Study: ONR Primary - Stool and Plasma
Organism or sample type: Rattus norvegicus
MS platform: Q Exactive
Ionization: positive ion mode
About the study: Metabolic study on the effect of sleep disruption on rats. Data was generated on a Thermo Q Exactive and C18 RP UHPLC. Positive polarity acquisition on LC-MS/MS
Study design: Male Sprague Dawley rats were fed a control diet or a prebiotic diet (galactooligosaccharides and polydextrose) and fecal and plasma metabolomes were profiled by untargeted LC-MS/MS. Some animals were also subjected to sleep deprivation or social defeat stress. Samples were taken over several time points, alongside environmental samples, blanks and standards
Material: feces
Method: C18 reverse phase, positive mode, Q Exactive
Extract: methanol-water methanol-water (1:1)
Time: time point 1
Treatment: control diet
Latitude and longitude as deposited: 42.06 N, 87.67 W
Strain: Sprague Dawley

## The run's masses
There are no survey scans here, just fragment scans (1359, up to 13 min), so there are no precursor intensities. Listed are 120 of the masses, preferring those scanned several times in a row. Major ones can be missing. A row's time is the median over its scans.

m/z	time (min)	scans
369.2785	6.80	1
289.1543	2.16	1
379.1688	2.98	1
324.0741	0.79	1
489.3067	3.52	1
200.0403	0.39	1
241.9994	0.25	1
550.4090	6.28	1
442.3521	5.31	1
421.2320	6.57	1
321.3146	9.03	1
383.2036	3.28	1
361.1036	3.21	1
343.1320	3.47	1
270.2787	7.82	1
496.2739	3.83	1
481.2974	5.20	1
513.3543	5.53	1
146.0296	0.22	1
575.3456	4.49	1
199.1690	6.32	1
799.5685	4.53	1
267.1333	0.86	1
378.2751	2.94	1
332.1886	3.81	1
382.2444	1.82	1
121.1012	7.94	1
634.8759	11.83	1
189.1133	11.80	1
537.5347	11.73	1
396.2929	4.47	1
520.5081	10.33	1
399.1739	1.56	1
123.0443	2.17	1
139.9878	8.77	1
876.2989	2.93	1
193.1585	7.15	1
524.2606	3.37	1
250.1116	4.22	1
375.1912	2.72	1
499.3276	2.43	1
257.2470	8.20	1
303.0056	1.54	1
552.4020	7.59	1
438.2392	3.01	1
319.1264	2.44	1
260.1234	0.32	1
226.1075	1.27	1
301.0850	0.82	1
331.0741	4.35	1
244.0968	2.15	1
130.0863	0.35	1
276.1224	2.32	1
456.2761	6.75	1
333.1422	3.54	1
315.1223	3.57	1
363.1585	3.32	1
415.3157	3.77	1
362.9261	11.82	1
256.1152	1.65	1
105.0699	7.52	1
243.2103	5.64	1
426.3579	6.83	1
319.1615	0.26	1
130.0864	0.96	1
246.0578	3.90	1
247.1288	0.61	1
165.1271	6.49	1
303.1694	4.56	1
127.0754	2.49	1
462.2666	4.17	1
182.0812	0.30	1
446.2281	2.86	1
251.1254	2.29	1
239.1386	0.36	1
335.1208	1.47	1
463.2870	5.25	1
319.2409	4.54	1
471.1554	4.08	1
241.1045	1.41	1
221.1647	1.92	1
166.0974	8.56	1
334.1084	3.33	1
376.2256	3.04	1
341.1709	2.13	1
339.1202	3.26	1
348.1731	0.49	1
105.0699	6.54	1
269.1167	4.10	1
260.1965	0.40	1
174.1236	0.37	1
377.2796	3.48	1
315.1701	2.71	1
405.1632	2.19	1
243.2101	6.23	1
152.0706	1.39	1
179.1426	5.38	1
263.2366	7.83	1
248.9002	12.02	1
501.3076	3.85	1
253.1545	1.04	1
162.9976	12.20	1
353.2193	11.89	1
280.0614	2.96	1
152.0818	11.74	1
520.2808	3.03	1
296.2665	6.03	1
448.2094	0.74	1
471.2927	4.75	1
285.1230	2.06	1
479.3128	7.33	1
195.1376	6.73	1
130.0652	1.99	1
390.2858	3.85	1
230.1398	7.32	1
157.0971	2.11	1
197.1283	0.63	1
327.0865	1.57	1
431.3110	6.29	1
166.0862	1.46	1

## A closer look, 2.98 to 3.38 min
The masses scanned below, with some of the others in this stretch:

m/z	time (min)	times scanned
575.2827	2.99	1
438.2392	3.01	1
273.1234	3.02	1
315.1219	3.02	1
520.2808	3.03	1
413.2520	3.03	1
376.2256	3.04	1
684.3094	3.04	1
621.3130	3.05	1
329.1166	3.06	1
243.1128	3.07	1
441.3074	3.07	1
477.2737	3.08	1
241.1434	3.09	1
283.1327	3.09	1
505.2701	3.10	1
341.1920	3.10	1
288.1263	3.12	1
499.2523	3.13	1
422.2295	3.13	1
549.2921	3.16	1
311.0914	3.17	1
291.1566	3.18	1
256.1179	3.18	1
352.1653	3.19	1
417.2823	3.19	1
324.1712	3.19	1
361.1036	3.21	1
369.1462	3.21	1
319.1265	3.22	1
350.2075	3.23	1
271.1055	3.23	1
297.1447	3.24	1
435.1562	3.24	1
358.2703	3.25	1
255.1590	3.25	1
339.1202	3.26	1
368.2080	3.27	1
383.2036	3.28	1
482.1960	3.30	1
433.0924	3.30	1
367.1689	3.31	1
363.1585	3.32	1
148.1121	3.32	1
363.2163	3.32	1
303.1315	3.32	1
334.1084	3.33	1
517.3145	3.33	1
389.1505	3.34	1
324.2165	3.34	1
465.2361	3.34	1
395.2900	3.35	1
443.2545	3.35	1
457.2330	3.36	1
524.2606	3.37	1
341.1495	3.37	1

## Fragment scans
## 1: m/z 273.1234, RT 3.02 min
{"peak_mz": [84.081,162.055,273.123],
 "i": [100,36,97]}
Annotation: Tentative composition C15H17N2O3+.
Peak formulas, by exact mass: 273.123 precursor; 162.055 C9H8NO2+; 84.081 C5H10N+

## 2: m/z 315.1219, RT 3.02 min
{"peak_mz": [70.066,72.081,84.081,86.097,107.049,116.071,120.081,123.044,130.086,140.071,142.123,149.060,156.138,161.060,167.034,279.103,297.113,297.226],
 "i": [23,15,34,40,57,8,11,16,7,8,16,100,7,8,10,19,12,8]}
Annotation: Losses from the precursor: H2O to 297.113, 2 H2O to 279.103. Low-mass fragments fit 156.138 C9H18NO+, 142.123 C8H16NO+, 140.071 C7H10NO2+, 130.086 C6H12NO2+, 123.044 C7H7O2+, 120.081 C8H10N+, 116.071 C5H10NO2+, 107.049 C7H7O+, 86.097 C5H12N+, 84.081 C5H10N+, 72.081 C4H10N+, 70.066 C4H8N+. Often a marker: 86.097 (leucine or isoleucine immonium), 84.081 (lysine or pipecolate immonium), 70.066 (proline immonium); isomers are possible.

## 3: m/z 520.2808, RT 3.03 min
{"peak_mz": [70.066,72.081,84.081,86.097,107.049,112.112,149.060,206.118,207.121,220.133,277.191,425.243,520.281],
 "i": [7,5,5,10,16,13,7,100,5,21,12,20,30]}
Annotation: Likely formula C22H41N5O7S ([M+H]+, ion C22H42N5O7S+). This scan alone may not settle the call.
Peak formulas, by exact mass: 520.281 precursor; 425.243 C17H37N4O6S+ (C5H5NO lost); 277.191 C16H25N2O2+; 220.133 C13H18NO2+; 206.118 C12H16NO2+; 149.060 C9H9O2+; 112.112 C7H14N+; 107.049 C7H7O+; 86.097 C5H12N+; 84.081 C5H10N+; 72.081 C4H10N+; 70.066 C4H8N+

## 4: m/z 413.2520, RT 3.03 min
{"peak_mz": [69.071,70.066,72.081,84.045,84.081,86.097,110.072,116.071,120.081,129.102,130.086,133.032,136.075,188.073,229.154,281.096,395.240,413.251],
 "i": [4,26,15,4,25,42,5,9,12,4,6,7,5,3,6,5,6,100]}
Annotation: Low-mass fragments fit 130.086 C6H12NO2+, 129.102 C6H13N2O+, 120.081 C8H10N+, 116.071 C5H10NO2+, 110.072 C5H8N3+, 86.097 C5H12N+, 84.081 C5H10N+, 84.045 C4H6NO+, 72.081 C4H10N+, 70.066 C4H8N+, 69.071 C5H9+. Often a marker: 120.081 (phenylalanine immonium), 86.097 (leucine or isoleucine immonium), 84.081 (lysine or pipecolate immonium); isomers are possible.

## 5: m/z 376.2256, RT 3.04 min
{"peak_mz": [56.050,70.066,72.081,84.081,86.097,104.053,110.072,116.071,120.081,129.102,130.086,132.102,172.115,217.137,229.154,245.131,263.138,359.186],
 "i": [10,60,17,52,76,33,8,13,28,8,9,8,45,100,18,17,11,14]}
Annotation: Low-mass fragments fit 132.102 C6H14NO2+, 130.086 C6H12NO2+, 129.102 C6H13N2O+, 120.081 C8H10N+, 116.071 C5H10NO2+, 110.072 C5H8N3+, 86.097 C5H12N+, 84.081 C5H10N+, 72.081 C4H10N+, 70.066 C4H8N+. Often a marker: 120.081 (phenylalanine immonium), 86.097 (leucine or isoleucine immonium), 84.081 (lysine or pipecolate immonium); isomers are possible. Formula candidates: C17H34N3O4S+ 0.43. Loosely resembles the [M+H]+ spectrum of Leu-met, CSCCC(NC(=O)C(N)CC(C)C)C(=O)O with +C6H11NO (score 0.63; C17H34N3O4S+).

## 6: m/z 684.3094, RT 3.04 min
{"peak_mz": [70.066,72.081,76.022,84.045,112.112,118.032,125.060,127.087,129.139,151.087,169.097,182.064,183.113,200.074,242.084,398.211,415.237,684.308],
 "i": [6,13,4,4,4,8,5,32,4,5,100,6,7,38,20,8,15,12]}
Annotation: Low-mass fragments fit 169.097 C8H13N2O2+, 151.087 C8H11N2O+, 127.087 C6H11N2O+, 125.060 C7H9O2+, 72.081 C4H10N+, 70.066 C4H8N+.

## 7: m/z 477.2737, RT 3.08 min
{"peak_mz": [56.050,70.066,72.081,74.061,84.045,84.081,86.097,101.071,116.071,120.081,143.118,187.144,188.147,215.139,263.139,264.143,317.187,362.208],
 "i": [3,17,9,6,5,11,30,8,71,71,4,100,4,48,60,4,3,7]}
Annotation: Formula candidates: C29H37N2O4+ 0.54. The first would be C29H36N2O4 as [M+H]+. Under C29H37N2O4+: assigned product ions: 263.139 C14H19N2O3+, 215.139 C10H19N2O3+, 187.144 C9H19N2O2+, 143.118 C7H15N2O+, 120.081 C8H10N+, 116.071 C5H10NO2+, 101.071 C4H9N2O+, 86.097 C5H12N+, 84.081 C5H10N+, 84.045 C4H6NO+, 74.061 C3H8NO+, 72.081 C4H10N+, 70.066 C4H8N+.

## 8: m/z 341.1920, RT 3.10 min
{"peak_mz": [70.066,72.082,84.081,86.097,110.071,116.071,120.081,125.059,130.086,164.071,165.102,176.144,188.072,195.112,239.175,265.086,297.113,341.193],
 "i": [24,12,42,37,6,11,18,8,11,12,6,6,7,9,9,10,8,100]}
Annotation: Low-mass fragments fit 130.086 C6H12NO2+, 120.081 C8H10N+, 116.071 C5H10NO2+, 110.071 C5H8N3+, 86.097 C5H12N+, 84.081 C5H10N+, 70.066 C4H8N+. Often a marker: 120.081 (phenylalanine immonium), 86.097 (leucine or isoleucine immonium), 84.081 (lysine or pipecolate immonium); isomers are possible.

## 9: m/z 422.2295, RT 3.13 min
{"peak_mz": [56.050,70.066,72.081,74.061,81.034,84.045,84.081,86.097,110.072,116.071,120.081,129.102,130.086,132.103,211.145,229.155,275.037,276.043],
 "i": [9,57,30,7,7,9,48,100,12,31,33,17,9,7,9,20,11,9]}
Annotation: Likely formula C21H31N3O6 ([M+H]+, ion C21H32N3O6+). This scan alone may not settle the call.
Peak formulas, by exact mass: 229.155 C11H21N2O3+; 211.145 C11H19N2O2+; 132.103 C6H14NO2+; 130.086 C6H12NO2+; 129.102 C6H13N2O+; 120.081 C8H10N+; 116.071 C5H10NO2+; 110.072 C5H8N3+; 86.097 C5H12N+; 84.081 C5H10N+; 84.045 C4H6NO+; 81.034 C5H5O+; 74.061 C3H8NO+; 72.081 C4H10N+; 70.066 C4H8N+; 56.050 C3H6N+

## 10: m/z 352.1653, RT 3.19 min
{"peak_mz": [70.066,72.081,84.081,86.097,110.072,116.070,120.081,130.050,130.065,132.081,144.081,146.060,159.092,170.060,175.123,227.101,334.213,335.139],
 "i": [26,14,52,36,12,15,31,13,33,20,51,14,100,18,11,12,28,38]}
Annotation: Likely Trp-Phe, NC(Cc1c[nH]c2ccccc12)C(=O)NC(Cc1ccccc1)C(=O)O or a close isomer (C20H21N3O3, [M+H]+).
Peak formulas, by exact mass: 335.139 C20H19N2O3+ (NH3 lost); 175.123 C11H15N2+; 170.060 C11H8NO+; 159.092 C10H11N2+; 146.060 C9H8NO+; 144.081 C10H10N+; 132.081 C9H10N+; 130.065 C9H8N+; 130.050 C5H8NO3+; 120.081 C8H10N+; 116.070 C5H10NO2+; 110.072 C5H8N3+; 86.097 C5H12N+; 84.081 C5H10N+; 72.081 C4H10N+; 70.066 C4H8N+

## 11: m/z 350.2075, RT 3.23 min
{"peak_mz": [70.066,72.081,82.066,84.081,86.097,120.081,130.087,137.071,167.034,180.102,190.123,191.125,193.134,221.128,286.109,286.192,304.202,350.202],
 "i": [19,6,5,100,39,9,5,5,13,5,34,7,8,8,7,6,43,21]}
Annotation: The ion is C18H28N3O4+.
Peak formulas, by exact mass: 304.202 C17H26N3O2+ (CH2O2 lost); 286.192 C17H24N3O+ (CH2O2 + H2O lost); 221.128 C12H17N2O2+; 193.134 C11H17N2O+; 190.123 C12H16NO+; 180.102 C10H14NO2+; 167.034 C8H7O4+; 137.071 C7H9N2O+; 130.087 C6H12NO2+; 120.081 C8H10N+; 86.097 C5H12N+; 84.081 C5H10N+; 82.066 C5H8N+; 72.081 C4H10N+; 70.066 C4H8N+

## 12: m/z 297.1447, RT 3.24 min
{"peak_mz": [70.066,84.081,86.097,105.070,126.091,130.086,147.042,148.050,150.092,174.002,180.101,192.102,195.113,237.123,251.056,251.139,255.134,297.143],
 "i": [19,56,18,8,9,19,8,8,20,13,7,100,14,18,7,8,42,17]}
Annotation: Likely formula C14H20N2O5 ([M+H]+, ion C14H21N2O5+). Class: Carboxylic acids and derivatives.
Peak formulas, by exact mass: 297.143 precursor; 255.134 C12H19N2O4+ (C2H2O lost); 251.139 C13H19N2O3+ (CH2O2 lost); 237.123 C12H17N2O3+ (C2H4O2 lost); 195.113 C10H15N2O2+; 192.102 C11H14NO2+; 180.101 C10H14NO2+; 150.092 C9H12NO+; 130.086 C6H12NO2+; 126.091 C7H12NO+; 105.070 C8H9+; 86.097 C5H12N+; 84.081 C5H10N+; 70.066 C4H8N+

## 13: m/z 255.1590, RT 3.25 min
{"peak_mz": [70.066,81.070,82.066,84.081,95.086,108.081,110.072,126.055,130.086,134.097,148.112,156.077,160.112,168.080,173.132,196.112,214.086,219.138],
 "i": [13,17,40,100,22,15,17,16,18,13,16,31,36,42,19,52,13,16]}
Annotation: Losses from the precursor: 2 H2O to 219.138. Low-mass fragments fit 148.112 C10H14N+, 134.097 C9H12N+, 110.072 C5H8N3+, 108.081 C7H10N+, 95.086 C7H11+, 84.081 C5H10N+, 82.066 C5H8N+, 81.070 C6H9+, 70.066 C4H8N+. Often a marker: 110.072 (histidine immonium), 84.081 (lysine or pipecolate immonium); isomers are possible.

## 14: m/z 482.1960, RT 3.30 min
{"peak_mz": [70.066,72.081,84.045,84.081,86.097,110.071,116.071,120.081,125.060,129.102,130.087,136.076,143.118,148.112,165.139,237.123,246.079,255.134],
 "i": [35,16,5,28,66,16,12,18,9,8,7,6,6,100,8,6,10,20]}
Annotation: Low-mass fragments fit 165.139 C10H17N2+, 148.112 C10H14N+, 136.076 C8H10NO+, 130.087 C6H12NO2+, 129.102 C6H13N2O+, 125.060 C7H9O2+, 120.081 C8H10N+, 116.071 C5H10NO2+, 110.071 C5H8N3+, 86.097 C5H12N+, 84.081 C5H10N+, 72.081 C4H10N+, 70.066 C4H8N+. Often a marker: 120.081 (phenylalanine immonium), 110.071 (histidine immonium), 86.097 (leucine or isoleucine immonium); isomers are possible. Formula candidates: C18H32N3O12+ 0.08.

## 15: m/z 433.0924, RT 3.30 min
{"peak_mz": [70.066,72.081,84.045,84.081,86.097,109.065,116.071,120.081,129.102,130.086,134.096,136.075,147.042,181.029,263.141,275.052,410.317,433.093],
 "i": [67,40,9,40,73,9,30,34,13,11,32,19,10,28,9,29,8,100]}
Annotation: Low-mass fragments fit 134.096 C9H12N+, 129.102 C6H13N2O+, 120.081 C8H10N+, 116.071 C5H10NO2+, 109.065 C7H9O+, 86.097 C5H12N+, 84.081 C5H10N+, 84.045 C4H6NO+, 72.081 C4H10N+. Often a marker: 120.081 (phenylalanine immonium), 86.097 (leucine or isoleucine immonium), 84.081 (lysine or pipecolate immonium); isomers are possible.

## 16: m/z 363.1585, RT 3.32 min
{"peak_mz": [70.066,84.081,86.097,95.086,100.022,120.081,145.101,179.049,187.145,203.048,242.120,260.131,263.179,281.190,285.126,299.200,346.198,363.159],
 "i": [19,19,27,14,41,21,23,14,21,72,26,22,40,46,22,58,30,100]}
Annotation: Tentative composition C15H27N2O6S+.
Peak formulas, by exact mass: 363.159 precursor; 285.126 C13H21N2O3S+ (C2H6O3 lost); 263.179 C12H27N2O2S+ (C3O4 lost); 260.131 C12H22NO3S+; 242.120 C12H20NO2S+; 203.048 C7H11N2O3S+; 187.145 C9H19N2O2+; 145.101 C11H13+; 120.081 C8H10N+; 100.022 C4H6NS+; 95.086 C7H11+; 86.097 C5H12N+; 84.081 C5H10N+; 70.066 C4H8N+
Structure candidates for C15H26N2O6S [M+H]+, most likely first: 0.40 CC1CCC2C(C)C(NS(N)(=O)=O)OC3OC4(C)CCC1C32OO4; 0.60 none of these

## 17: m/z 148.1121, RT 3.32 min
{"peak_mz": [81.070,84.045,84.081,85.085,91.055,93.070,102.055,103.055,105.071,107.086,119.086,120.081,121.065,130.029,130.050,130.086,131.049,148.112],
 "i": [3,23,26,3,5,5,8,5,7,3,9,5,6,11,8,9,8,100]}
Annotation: Tentative composition C10H14N+. This ion alone may not settle the call.

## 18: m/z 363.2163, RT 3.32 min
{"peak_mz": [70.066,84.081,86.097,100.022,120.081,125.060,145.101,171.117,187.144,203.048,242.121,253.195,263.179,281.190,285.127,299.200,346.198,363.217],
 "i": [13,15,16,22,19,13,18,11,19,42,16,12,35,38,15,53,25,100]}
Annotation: Losses from the precursor: CH2O2 + H2O to 299.200. Low-mass fragments fit 171.117 C13H15+, 145.101 C11H13+, 120.081 C8H10N+, 86.097 C5H12N+, 84.081 C5H10N+, 70.066 C4H8N+. Often a marker: 120.081 (phenylalanine immonium), 86.097 (leucine or isoleucine immonium), 84.081 (lysine or pipecolate immonium); isomers are possible.

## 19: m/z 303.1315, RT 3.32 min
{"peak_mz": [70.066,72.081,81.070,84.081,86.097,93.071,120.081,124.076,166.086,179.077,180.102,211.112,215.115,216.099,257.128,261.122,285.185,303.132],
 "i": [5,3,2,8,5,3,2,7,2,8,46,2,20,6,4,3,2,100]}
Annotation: Low-mass fragments fit 124.076 C7H10NO+, 93.071 C7H9+, 86.097 C5H12N+, 84.081 C5H10N+, 81.070 C6H9+, 72.081 C4H10N+, 70.066 C4H8N+. Often a marker: 84.081 (lysine or pipecolate immonium); isomers are possible.

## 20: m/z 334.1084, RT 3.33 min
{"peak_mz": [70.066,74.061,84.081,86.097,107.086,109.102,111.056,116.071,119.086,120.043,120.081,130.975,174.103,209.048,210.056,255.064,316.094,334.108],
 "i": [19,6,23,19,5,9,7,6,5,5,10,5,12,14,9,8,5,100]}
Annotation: Low-mass fragments fit 120.081 C8H10N+, 119.086 C9H11+, 116.071 C5H10NO2+, 111.056 C5H7N2O+, 109.102 C8H13+, 107.086 C8H11+, 86.097 C5H12N+, 84.081 C5H10N+, 74.061 C3H8NO+, 70.066 C4H8N+. Often a marker: 120.081 (phenylalanine immonium), 86.097 (leucine or isoleucine immonium), 84.081 (lysine or pipecolate immonium); isomers are possible.

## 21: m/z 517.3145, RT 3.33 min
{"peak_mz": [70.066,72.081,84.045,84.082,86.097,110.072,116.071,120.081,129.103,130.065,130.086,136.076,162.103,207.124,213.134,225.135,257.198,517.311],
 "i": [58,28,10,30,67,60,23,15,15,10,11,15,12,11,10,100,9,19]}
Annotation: Low-mass fragments fit 162.103 C9H12N3+, 136.076 C8H10NO+, 130.086 C6H12NO2+, 130.065 C9H8N+, 129.103 C6H13N2O+, 120.081 C8H10N+, 116.071 C5H10NO2+, 110.072 C5H8N3+, 86.097 C5H12N+, 84.045 C4H6NO+, 72.081 C4H10N+, 70.066 C4H8N+. Often a marker: 110.072 (histidine immonium), 86.097 (leucine or isoleucine immonium), 70.066 (proline immonium); isomers are possible.

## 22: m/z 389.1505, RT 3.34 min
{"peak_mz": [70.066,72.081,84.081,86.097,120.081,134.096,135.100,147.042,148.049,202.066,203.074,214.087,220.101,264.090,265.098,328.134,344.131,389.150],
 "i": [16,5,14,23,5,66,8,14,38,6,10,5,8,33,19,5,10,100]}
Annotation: Losses from the precursor: CH3NO to 344.131. Low-mass fragments fit 134.096 C9H12N+, 120.081 C8H10N+, 86.097 C5H12N+, 84.081 C5H10N+, 72.081 C4H10N+, 70.066 C4H8N+. Often a marker: 86.097 (leucine or isoleucine immonium), 84.081 (lysine or pipecolate immonium), 70.066 (proline immonium); isomers are possible.

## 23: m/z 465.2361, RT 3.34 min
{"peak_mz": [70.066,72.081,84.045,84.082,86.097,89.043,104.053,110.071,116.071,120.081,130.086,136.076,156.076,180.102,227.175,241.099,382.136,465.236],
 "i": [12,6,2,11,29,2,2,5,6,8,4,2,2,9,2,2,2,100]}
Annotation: Tentative composition C25H34N2NaO5+. This ion alone may not settle the call.
Peak formulas, by exact mass: 465.236 precursor; 227.175 C12H23N2O2+; 180.102 C10H14NO2+; 136.076 C8H10NO+; 130.086 C6H12NO2+; 120.081 C8H10N+; 116.071 C5H10NO2+; 86.097 C5H12N+; 84.082 C5H10N+; 84.045 C4H6NO+; 72.081 C4H10N+; 70.066 C4H8N+

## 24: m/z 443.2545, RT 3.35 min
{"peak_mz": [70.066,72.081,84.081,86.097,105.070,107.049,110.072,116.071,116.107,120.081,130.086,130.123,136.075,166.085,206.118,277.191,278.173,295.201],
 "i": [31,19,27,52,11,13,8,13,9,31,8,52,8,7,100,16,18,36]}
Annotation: Likely formula C25H34N2O5 ([M+H]+, ion C25H35N2O5+). This scan alone may not settle the call.
Peak formulas, by exact mass: 295.201 C16H27N2O3+; 277.191 C16H25N2O2+; 206.118 C12H16NO2+; 136.075 C8H10NO+; 130.123 C7H16NO+; 130.086 C6H12NO2+; 120.081 C8H10N+; 116.107 C6H14NO+; 116.071 C5H10NO2+; 107.049 C7H7O+; 105.070 C8H9+; 86.097 C5H12N+; 84.081 C5H10N+; 72.081 C4H10N+; 70.066 C4H8N+
Structure candidates for C25H34N2O5 [M+H]+, most likely first: 0.13 O=C(CCc1ccc(O)cc1)NCCCN(CCCCO)C(=O)CCc1ccc(O)cc1 (in silico); 0.87 none of these

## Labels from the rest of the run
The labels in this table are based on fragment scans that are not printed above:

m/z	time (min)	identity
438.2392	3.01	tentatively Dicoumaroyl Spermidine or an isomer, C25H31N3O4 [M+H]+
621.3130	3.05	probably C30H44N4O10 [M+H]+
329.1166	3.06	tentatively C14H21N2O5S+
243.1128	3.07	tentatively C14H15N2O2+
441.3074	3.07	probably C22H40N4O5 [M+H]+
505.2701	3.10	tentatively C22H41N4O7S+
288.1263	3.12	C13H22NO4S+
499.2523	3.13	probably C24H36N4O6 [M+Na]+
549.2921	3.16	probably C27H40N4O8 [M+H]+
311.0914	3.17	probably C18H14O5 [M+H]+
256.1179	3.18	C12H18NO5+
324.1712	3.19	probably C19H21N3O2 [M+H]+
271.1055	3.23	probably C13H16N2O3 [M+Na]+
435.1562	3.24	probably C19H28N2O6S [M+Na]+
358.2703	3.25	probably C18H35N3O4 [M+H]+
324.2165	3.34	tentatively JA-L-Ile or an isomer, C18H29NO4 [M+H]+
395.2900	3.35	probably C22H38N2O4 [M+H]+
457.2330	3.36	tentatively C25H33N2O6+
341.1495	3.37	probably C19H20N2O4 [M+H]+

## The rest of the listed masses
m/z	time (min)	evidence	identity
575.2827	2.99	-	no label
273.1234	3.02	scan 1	tentatively C15H17N2O3+
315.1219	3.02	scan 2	no label
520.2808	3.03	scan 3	probably C22H41N5O7S [M+H]+
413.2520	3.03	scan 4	no label
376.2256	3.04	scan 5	no label
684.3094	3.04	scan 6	no label
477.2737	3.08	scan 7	no label
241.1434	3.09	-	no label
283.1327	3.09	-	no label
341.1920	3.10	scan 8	no label
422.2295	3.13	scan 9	probably C21H31N3O6 [M+H]+
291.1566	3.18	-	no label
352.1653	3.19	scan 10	likely Trp-Phe or an isomer, C20H21N3O3 [M+H]+
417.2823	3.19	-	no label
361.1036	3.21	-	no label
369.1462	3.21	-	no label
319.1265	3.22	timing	probably [M+Na]+ of the molecule that gives 297.1447 (C14H20N2O5)
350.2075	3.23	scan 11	C18H28N3O4+
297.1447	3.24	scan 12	probably C14H20N2O5 [M+H]+
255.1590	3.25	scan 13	no label
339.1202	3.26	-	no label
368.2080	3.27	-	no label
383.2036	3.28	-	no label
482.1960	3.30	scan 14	no label
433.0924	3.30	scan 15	no label
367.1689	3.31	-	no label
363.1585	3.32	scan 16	tentatively C15H27N2O6S+
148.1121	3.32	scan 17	tentatively C10H14N+
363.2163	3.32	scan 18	no label
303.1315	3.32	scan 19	no label
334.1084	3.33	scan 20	no label
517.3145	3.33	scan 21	no label
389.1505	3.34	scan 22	no label
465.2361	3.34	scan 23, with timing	probably [M+Na]+ of the molecule that gives 443.2545 (C25H34N2O5)
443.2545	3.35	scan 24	probably C25H34N2O5 [M+H]+
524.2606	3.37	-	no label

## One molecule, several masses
- At 3.24 min, 2 masses probably come from one molecule, C14H20N2O5: 297.1447 [M+H]+ and 319.1265 [M+Na]+.
- At 3.35 min, 2 masses probably come from one molecule, C25H34N2O5: 443.2545 [M+H]+ and 465.2361 [M+Na]+.